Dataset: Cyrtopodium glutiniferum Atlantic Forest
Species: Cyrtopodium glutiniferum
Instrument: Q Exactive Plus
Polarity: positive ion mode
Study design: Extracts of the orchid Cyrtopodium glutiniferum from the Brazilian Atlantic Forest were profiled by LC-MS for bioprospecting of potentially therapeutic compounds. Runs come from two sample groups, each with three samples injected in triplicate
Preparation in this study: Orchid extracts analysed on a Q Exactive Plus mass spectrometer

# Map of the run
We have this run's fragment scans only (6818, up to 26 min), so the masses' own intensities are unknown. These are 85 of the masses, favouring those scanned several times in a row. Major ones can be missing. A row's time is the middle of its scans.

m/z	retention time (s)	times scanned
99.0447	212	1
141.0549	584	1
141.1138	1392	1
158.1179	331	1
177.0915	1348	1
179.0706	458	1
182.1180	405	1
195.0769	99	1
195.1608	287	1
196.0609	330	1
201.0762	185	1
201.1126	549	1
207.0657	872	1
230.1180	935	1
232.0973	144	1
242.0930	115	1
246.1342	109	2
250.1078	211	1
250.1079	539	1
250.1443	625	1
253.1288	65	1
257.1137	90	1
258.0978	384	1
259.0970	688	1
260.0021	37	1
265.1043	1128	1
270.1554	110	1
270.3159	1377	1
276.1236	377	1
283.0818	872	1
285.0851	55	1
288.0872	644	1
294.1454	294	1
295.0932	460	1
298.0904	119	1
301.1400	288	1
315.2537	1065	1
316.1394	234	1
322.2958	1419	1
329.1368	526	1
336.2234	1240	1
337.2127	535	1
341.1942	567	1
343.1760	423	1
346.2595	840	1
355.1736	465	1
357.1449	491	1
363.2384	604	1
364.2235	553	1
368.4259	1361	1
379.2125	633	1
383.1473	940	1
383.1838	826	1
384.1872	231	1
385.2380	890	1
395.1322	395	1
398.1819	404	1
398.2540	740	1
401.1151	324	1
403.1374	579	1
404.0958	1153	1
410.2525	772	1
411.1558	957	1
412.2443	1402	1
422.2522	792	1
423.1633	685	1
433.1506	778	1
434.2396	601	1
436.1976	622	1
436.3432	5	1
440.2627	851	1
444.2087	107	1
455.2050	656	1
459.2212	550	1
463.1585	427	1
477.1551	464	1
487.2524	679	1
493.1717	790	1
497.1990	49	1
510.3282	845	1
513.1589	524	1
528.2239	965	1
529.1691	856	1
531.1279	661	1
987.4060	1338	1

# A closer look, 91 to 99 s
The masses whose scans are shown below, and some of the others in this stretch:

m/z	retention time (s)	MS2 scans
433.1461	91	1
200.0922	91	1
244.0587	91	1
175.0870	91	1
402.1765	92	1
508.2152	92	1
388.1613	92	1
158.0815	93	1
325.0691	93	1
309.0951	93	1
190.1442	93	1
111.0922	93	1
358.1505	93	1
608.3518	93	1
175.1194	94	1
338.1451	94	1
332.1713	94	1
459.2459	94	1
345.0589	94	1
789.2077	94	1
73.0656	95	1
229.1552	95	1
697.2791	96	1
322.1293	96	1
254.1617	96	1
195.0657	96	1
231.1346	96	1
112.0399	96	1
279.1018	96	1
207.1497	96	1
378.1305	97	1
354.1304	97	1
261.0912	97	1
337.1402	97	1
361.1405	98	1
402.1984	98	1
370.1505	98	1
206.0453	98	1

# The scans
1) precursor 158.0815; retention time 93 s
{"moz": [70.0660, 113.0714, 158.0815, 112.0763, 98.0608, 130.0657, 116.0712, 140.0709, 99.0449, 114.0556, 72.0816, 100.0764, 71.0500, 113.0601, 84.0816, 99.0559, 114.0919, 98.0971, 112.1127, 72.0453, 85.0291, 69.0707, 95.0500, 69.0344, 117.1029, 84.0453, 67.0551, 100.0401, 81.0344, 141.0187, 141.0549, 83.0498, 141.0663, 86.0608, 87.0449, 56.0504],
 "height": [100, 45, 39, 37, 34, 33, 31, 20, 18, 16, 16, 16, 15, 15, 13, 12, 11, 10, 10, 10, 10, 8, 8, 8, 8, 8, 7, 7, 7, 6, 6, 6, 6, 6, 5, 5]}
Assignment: Likely formula C7H11NO3 ([M+H]+, ion C7H12NO3+).
Assigned peaks: 158.0815 C7H12NO3+ (precursor); 141.0549 C7H9O3+; 140.0709 C7H10NO2+; 116.0712 C5H10NO2+; 114.0919 C6H12NO+; 114.0556 C5H8NO2+; 113.0601 C6H9O2+; 112.0763 C6H10NO+; 100.0764 C5H10NO+; 100.0401 C4H6NO2+; 99.0449 C5H7O2+; 98.0608 C5H8NO+; 95.0500 C6H7O+; 87.0449 C4H7O2+; 86.0608 C4H8NO+; 85.0291 C4H5O2+; 84.0816 C5H10N+; 84.0453 C4H6NO+; 83.0498 C5H7O+; 81.0344 C5H5O+; 72.0816 C4H10N+; 72.0453 C3H6NO+; 71.0500 C4H7O+; 70.0660 C4H8N+; 69.0707 C5H9+; 69.0344 C4H5O+; 67.0551 C5H7+; 56.0504 C3H6N+

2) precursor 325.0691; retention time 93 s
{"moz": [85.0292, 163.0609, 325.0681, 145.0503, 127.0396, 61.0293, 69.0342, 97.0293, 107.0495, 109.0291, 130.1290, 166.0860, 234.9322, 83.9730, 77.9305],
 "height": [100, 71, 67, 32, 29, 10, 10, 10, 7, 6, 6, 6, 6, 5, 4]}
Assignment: Tentative formulas, best first: C11H18O9P+ 0.57; C16H14NaO6+ 0.25; C13H18KO7+ 0.15. The first would be C11H17O9P as [M+H]+. Under C11H18O9P+: assigned product ions: 163.0609 C6H11O5+, 145.0503 C6H9O4+, 127.0396 C6H7O3+, 109.0291 C6H5O2+, 107.0495 C7H7O+, 97.0293 C5H5O2+, 85.0292 C4H5O2+, 69.0342 C4H5O+, 61.0293 C2H5O2+. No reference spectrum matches.

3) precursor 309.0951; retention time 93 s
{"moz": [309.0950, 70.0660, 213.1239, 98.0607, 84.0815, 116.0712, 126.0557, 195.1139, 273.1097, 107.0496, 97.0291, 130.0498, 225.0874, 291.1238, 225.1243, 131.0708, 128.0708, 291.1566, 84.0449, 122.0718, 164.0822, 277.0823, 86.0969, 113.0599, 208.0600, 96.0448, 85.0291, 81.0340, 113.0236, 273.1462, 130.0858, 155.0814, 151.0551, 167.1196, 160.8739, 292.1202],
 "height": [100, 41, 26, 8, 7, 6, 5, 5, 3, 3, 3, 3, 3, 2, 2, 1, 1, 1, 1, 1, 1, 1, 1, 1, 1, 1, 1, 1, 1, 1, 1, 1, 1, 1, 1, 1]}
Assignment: Fragments with one fitting formula: 126.0557 C6H8NO2+, 116.0712 C5H10NO2+, 107.0496 C7H7O+, 98.0607 C5H8NO+, 97.0291 C5H5O2+, 84.0815 C5H10N+. No formula scored well. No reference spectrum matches.

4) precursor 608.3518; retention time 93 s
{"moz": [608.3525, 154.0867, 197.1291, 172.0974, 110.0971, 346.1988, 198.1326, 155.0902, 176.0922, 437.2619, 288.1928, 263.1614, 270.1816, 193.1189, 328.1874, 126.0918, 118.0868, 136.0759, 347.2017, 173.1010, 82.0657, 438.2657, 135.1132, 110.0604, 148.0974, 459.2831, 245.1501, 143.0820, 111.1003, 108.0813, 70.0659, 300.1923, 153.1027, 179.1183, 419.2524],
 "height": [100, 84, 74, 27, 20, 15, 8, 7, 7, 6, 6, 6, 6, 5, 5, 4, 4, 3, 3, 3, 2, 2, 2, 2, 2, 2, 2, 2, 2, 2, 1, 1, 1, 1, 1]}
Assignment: Fragments with one fitting formula: 172.0974 C8H14NO3+, 154.0867 C8H12NO2+, 126.0918 C7H12NO+, 118.0868 C5H12NO2+, 110.0971 C7H12N+. No formula scored well. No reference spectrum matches.

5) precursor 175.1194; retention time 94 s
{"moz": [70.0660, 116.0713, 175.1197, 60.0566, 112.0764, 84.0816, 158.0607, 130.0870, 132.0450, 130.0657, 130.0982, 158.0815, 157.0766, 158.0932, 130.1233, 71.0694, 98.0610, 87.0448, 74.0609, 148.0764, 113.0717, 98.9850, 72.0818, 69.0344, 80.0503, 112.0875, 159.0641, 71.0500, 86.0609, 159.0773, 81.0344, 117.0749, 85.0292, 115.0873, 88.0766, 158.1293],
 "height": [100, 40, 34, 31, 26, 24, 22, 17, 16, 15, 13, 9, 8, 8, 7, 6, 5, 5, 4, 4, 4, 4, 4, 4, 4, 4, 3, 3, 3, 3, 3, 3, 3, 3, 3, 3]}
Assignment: Tentatively Arginine, NC(N)=NCCCC(N)C(=O)O (C6H14N4O2, [M+H]+).
Assigned peaks: 175.1197 C6H15N4O2+ (precursor); 158.0932 C6H12N3O2+; 130.0982 C5H12N3O+; 116.0713 C5H10NO2+; 113.0717 C5H9N2O+; 98.0610 C5H8NO+; 87.0448 C4H7O2+; 84.0816 C5H10N+; 74.0609 C3H8NO+; 72.0818 C4H10N+; 70.0660 C4H8N+
Candidates for C6H14N4O2 [M+H]+, with the chance of each: Arginine, NC(N)=NCCCC(N)C(=O)O (0.51); not listed (0.49)

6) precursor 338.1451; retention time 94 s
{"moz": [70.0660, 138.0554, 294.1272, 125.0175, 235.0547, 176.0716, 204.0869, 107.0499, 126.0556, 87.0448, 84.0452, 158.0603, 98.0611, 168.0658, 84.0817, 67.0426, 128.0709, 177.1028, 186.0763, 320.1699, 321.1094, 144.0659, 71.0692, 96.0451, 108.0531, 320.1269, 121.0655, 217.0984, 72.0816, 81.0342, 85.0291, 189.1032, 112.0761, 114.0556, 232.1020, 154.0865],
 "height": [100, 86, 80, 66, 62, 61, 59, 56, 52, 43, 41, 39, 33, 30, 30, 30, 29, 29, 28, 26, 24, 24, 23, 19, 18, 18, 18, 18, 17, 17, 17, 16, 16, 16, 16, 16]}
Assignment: Fragments with one fitting formula: 144.0659 C6H10NO3+, 138.0554 C7H8NO2+, 128.0709 C6H10NO2+, 126.0556 C6H8NO2+, 121.0655 C8H9O+, 114.0556 C5H8NO2+, 112.0761 C6H10NO+, 107.0499 C7H7O+, 96.0451 C5H6NO+, 87.0448 C4H7O2+, 85.0291 C4H5O2+, 84.0817 C5H10N+, 84.0452 C4H6NO+, 81.0342 C5H5O+, 72.0816 C4H10N+. No formula scored well. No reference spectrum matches.

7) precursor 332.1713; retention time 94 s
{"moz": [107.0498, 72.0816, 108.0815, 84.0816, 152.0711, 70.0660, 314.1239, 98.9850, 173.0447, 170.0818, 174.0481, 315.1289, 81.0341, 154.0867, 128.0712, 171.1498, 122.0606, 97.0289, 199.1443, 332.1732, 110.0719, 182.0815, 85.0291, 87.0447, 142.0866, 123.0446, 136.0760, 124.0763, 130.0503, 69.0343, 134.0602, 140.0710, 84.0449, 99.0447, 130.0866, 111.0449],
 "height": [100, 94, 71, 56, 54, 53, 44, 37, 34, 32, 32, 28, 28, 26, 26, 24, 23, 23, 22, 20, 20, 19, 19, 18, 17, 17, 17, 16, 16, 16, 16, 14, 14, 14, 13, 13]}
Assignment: Ion formula probably C15H26NO7+.
Assigned peaks: 332.1732 C15H26NO7+ (precursor); 182.0815 C9H12NO3+; 173.0447 C7H9O5+; 170.0818 C8H12NO3+; 154.0867 C8H12NO2+; 152.0711 C8H10NO2+; 142.0866 C7H12NO2+; 140.0710 C7H10NO2+; 136.0760 C8H10NO+; 134.0602 C8H8NO+; 130.0866 C6H12NO2+; 130.0503 C5H8NO3+; 128.0712 C6H10NO2+; 124.0763 C7H10NO+; 123.0446 C7H7O2+; 122.0606 C7H8NO+; 111.0449 C6H7O2+; 108.0815 C7H10N+; 107.0498 C7H7O+; 99.0447 C5H7O2+; 97.0289 C5H5O2+; 87.0447 C4H7O2+; 85.0291 C4H5O2+; 84.0816 C5H10N+; 84.0449 C4H6NO+; 81.0341 C5H5O+; 72.0816 C4H10N+; 70.0660 C4H8N+; 69.0343 C4H5O+

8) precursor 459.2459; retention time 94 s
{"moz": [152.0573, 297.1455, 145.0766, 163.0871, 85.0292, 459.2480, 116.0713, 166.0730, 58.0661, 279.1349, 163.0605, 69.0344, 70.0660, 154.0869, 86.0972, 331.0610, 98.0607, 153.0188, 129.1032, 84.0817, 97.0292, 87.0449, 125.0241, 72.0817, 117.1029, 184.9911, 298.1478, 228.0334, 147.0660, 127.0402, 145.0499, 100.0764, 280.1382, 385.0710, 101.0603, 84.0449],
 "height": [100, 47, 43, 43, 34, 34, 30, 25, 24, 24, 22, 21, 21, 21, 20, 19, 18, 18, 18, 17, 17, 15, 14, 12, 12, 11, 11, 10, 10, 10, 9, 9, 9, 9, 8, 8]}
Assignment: Fragments with one fitting formula: 166.0730 C6H8N5O+, 163.0871 C9H11N2O+, 154.0869 C8H12NO2+, 153.0188 C7H5O4+, 147.0660 C6H11O4+, 145.0766 C9H9N2+, 129.1032 C6H13N2O+, 125.0241 C6H5O3+, 117.1029 C5H13N2O+, 116.0713 C5H10NO2+, 101.0603 C5H9O2+, 100.0764 C5H10NO+, 98.0607 C5H8NO+, 97.0292 C5H5O2+, 87.0449 C4H7O2+, 86.0972 C5H12N+, 85.0292 C4H5O2+, 84.0817 C5H10N+, 84.0449 C4H6NO+. No formula scored well. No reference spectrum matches.

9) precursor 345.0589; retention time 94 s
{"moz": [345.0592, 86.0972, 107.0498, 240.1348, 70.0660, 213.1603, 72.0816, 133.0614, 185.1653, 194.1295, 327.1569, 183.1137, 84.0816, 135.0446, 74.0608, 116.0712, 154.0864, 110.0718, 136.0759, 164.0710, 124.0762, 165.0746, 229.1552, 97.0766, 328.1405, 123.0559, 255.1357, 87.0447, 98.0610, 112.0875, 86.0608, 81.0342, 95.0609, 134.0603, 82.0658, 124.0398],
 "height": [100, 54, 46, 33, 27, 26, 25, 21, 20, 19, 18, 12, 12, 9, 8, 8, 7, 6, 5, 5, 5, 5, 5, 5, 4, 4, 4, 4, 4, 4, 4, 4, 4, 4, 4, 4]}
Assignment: Fragments with one fitting formula: 134.0603 C8H8NO+, 124.0762 C7H10NO+, 124.0398 C6H6NO2+, 123.0559 C6H7N2O+, 116.0712 C5H10NO2+, 112.0875 C5H10N3+, 110.0718 C5H8N3+, 107.0498 C7H7O+, 98.0610 C5H8NO+, 97.0766 C5H9N2+, 95.0609 C5H7N2+, 87.0447 C4H7O2+, 86.0972 C5H12N+, 86.0608 C4H8NO+, 84.0816 C5H10N+, 82.0658 C5H8N+, 81.0342 C5H5O+, 74.0608 C3H8NO+, 70.0660 C4H8N+. No formula scored well. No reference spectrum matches.

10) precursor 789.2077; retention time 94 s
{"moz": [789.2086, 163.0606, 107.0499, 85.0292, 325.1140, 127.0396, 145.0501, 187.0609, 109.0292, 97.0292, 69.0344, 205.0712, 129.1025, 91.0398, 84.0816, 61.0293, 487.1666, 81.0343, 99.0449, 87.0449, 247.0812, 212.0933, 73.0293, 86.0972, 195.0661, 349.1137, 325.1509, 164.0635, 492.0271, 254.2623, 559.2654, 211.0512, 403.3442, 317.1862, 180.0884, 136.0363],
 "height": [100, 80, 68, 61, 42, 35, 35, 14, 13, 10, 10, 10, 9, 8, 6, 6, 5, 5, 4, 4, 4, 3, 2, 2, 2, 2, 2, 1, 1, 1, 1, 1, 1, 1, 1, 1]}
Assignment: Fragments with one fitting formula: 145.0501 C6H9O4+, 129.1025 C6H13N2O+, 127.0396 C6H7O3+, 109.0292 C6H5O2+, 107.0499 C7H7O+, 99.0449 C5H7O2+, 97.0292 C5H5O2+, 91.0398 C3H7O3+, 85.0292 C4H5O2+, 84.0816 C5H10N+, 81.0343 C5H5O+. No formula scored well. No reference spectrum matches.

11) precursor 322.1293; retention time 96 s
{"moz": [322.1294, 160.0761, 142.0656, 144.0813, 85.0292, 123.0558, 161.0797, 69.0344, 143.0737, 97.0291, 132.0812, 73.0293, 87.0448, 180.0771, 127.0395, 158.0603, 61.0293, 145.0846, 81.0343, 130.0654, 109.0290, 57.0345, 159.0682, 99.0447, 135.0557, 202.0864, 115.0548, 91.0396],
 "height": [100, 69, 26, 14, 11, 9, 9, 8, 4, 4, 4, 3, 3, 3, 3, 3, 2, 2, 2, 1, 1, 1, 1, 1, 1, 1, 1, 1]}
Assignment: Likely formula C16H19NO6 ([M+H]+, ion C16H20NO6+).
Assigned peaks: 322.1294 C16H20NO6+ (precursor); 160.0761 C10H10NO+; 144.0813 C10H10N+; 142.0656 C10H8N+; 132.0812 C9H10N+; 97.0291 C5H5O2+; 87.0448 C4H7O2+; 85.0292 C4H5O2+; 73.0293 C3H5O2+; 69.0344 C4H5O+

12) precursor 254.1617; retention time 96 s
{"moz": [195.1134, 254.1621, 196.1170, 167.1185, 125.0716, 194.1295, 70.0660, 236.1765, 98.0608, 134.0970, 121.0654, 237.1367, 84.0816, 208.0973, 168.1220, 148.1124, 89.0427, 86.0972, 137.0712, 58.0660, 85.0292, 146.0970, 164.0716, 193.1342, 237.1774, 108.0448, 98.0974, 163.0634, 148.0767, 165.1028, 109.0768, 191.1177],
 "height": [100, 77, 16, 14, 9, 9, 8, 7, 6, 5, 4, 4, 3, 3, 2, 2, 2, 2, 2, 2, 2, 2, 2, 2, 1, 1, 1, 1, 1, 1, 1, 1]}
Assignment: [M+H]+ of C11H19N5O2; a weak lead is Verpacamide A, NC(N)=NCCCC1NC(=O)C2CCCN2C1=O or something close to it. Likely class: Carboxylic acids and derivatives.
Assigned peaks: 254.1621 C11H20N5O2+ (precursor); 195.1134 C10H15N2O2+; 194.1295 C10H16N3O+; 167.1185 C9H15N2O+; 134.0970 C9H12N+; 125.0716 C6H9N2O+; 121.0654 C8H9O+; 98.0608 C5H8NO+; 70.0660 C4H8N+

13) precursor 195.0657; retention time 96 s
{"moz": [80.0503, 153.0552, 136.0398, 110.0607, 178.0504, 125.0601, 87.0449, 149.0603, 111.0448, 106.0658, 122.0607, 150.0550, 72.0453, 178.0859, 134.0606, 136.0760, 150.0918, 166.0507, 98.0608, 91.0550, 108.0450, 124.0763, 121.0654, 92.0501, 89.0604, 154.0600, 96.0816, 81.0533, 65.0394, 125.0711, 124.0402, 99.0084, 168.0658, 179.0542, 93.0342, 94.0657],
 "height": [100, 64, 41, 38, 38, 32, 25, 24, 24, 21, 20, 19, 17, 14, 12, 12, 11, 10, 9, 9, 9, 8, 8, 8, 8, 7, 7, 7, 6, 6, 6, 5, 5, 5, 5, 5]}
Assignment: Likely formula C10H10O4 ([M+H]+, ion C10H11O4+). Much of the strong signal is not assigned to this ion.

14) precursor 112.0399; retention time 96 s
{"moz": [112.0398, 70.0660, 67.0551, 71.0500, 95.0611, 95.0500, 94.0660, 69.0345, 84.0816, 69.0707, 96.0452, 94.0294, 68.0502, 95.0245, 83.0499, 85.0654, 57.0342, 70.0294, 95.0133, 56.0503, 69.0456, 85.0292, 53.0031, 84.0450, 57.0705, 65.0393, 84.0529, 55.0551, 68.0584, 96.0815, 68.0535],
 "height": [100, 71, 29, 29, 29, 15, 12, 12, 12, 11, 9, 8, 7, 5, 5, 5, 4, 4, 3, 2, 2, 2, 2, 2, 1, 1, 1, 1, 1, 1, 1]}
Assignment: Mass differences fit H2O to 94.0294, HNCO to 69.0345. Fragments with one fitting formula: 96.0452 C5H6NO+, 94.0294 C5H4NO+, 70.0294 C3H4NO+, 68.0502 C4H6N+, 57.0342 C3H5O+. No formula scored well. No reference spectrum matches.

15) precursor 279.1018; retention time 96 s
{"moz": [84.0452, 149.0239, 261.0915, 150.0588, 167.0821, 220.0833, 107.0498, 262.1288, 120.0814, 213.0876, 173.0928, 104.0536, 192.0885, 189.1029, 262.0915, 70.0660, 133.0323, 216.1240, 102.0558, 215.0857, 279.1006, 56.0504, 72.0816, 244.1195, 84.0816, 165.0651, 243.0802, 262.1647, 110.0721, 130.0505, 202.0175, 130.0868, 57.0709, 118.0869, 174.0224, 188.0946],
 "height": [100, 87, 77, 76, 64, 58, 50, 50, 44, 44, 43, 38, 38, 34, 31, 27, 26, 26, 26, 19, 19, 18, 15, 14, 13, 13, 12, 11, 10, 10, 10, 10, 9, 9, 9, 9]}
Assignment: Likely formula C10H18N2O5S ([M+H]+, ion C10H19N2O5S+).
Assigned peaks: 279.1006 C10H19N2O5S+ (precursor); 261.0915 C10H17N2O4S+; 243.0802 C10H15N2O3S+; 216.1240 C10H18NO4+; 215.0857 C9H15N2O2S+; 213.0876 C9H13N2O4+; 202.0175 C7H8NO4S+; 192.0885 C7H14NO5+; 174.0224 C6H8NO3S+; 173.0928 C7H13N2O3+; 167.0821 C8H11N2O2+; 150.0588 C5H12NO2S+; 149.0239 C8H5O3+; 133.0323 C5H9O2S+; 130.0868 C6H12NO2+; 130.0505 C5H8NO3+; 120.0814 C8H10N+; 118.0869 C5H12NO2+; 107.0498 C7H7O+; 104.0536 C4H10NS+; 102.0558 C4H8NO2+; 84.0816 C5H10N+; 84.0452 C4H6NO+; 72.0816 C4H10N+; 70.0660 C4H8N+; 57.0709 C4H9+; 56.0504 C3H6N+
Candidates for C10H18N2O5S [M+H]+, with the chance of each: gamma-Glutamylmethionine, CSCCC(NC(=O)CCC(N)C(=O)O)C(=O)O (0.06); Glu-Met, CSCCC(NC(=O)C(N)CCC(=O)O)C(=O)O (0.04); not listed (0.90)

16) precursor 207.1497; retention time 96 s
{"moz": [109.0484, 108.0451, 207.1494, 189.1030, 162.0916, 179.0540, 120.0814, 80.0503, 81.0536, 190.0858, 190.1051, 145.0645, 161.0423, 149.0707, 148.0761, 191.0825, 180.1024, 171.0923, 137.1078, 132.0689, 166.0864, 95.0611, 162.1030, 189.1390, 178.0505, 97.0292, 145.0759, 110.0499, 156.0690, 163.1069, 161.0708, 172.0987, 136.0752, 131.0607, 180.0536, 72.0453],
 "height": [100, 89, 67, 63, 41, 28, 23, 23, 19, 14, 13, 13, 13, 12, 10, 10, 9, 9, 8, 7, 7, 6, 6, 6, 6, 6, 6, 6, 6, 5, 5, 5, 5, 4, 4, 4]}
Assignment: Likely formula C12H18N2O ([M+H]+, ion C12H19N2O+).

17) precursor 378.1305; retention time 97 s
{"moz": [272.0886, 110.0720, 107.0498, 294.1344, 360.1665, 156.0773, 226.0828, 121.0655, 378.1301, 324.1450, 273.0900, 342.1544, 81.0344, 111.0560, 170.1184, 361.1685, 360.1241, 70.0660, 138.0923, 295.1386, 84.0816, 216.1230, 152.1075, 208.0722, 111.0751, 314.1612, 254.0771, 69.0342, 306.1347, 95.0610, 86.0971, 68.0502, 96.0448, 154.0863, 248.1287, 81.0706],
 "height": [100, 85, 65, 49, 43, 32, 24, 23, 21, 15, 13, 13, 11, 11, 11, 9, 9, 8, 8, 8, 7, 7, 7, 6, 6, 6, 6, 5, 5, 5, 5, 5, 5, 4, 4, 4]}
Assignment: Likely formula C17H19N3O7 ([M+H]+, ion C17H20N3O7+).
Assigned peaks: 378.1301 C17H20N3O7+ (precursor); 306.1347 C16H20NO5+; 294.1344 C15H20NO5+; 272.0886 C10H14N3O6+; 248.1287 C14H18NO3+; 226.0828 C9H12N3O4+; 208.0722 C9H10N3O3+; 170.1184 C9H16NO2+; 156.0773 C6H10N3O2+; 154.0863 C8H12NO2+; 152.1075 C9H14NO+; 138.0923 C8H12NO+; 121.0655 C8H9O+; 111.0560 C5H7N2O+; 110.0720 C5H8N3+; 107.0498 C7H7O+; 96.0448 C5H6NO+; 95.0610 C5H7N2+; 86.0971 C5H12N+; 84.0816 C5H10N+; 81.0706 C6H9+; 81.0344 C5H5O+; 70.0660 C4H8N+; 69.0342 C4H5O+; 68.0502 C4H6N+

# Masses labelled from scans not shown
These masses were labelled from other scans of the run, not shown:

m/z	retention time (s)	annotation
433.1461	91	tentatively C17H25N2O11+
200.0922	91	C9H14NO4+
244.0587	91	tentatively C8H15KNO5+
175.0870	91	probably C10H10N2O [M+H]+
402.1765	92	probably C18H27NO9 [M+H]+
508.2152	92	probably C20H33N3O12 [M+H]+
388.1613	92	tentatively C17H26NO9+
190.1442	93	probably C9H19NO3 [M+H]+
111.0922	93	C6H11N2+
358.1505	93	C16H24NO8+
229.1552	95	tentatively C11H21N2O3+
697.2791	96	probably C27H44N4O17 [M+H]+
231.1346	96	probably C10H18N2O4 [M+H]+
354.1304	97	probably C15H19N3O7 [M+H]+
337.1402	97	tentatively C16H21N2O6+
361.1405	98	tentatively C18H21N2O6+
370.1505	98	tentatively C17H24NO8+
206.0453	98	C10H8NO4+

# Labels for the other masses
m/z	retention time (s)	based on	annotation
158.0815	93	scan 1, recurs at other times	probably C7H11NO3 [M+H]+ (perhaps background, or a peak's tail)
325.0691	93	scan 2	unknown
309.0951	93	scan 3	unknown
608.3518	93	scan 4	unknown
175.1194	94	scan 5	tentatively Arginine, C6H14N4O2 [M+H]+
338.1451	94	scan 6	unknown
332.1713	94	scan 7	tentatively C15H26NO7+
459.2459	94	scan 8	unknown
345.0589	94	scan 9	unknown
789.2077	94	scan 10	unknown
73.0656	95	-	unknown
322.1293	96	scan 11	probably C16H19NO6 [M+H]+
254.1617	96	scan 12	tentatively Verpacamide A or an isomer, C11H19N5O2 [M+H]+
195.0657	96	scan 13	probably C10H10O4 [M+H]+ (the spectrum may be mixed)
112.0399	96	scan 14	unknown
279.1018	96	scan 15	probably C10H18N2O5S [M+H]+
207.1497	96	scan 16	probably C12H18N2O [M+H]+
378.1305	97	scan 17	probably C17H19N3O7 [M+H]+
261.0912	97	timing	probably [M+H-H2O]+ of the molecule that gives 279.1018 (C10H18N2O5S)
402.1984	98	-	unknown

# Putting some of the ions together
- At 96 s, 2 masses probably come from one molecule, C10H18N2O5S: 279.1018 [M+H]+ and 261.0912 [M+H-H2O]+.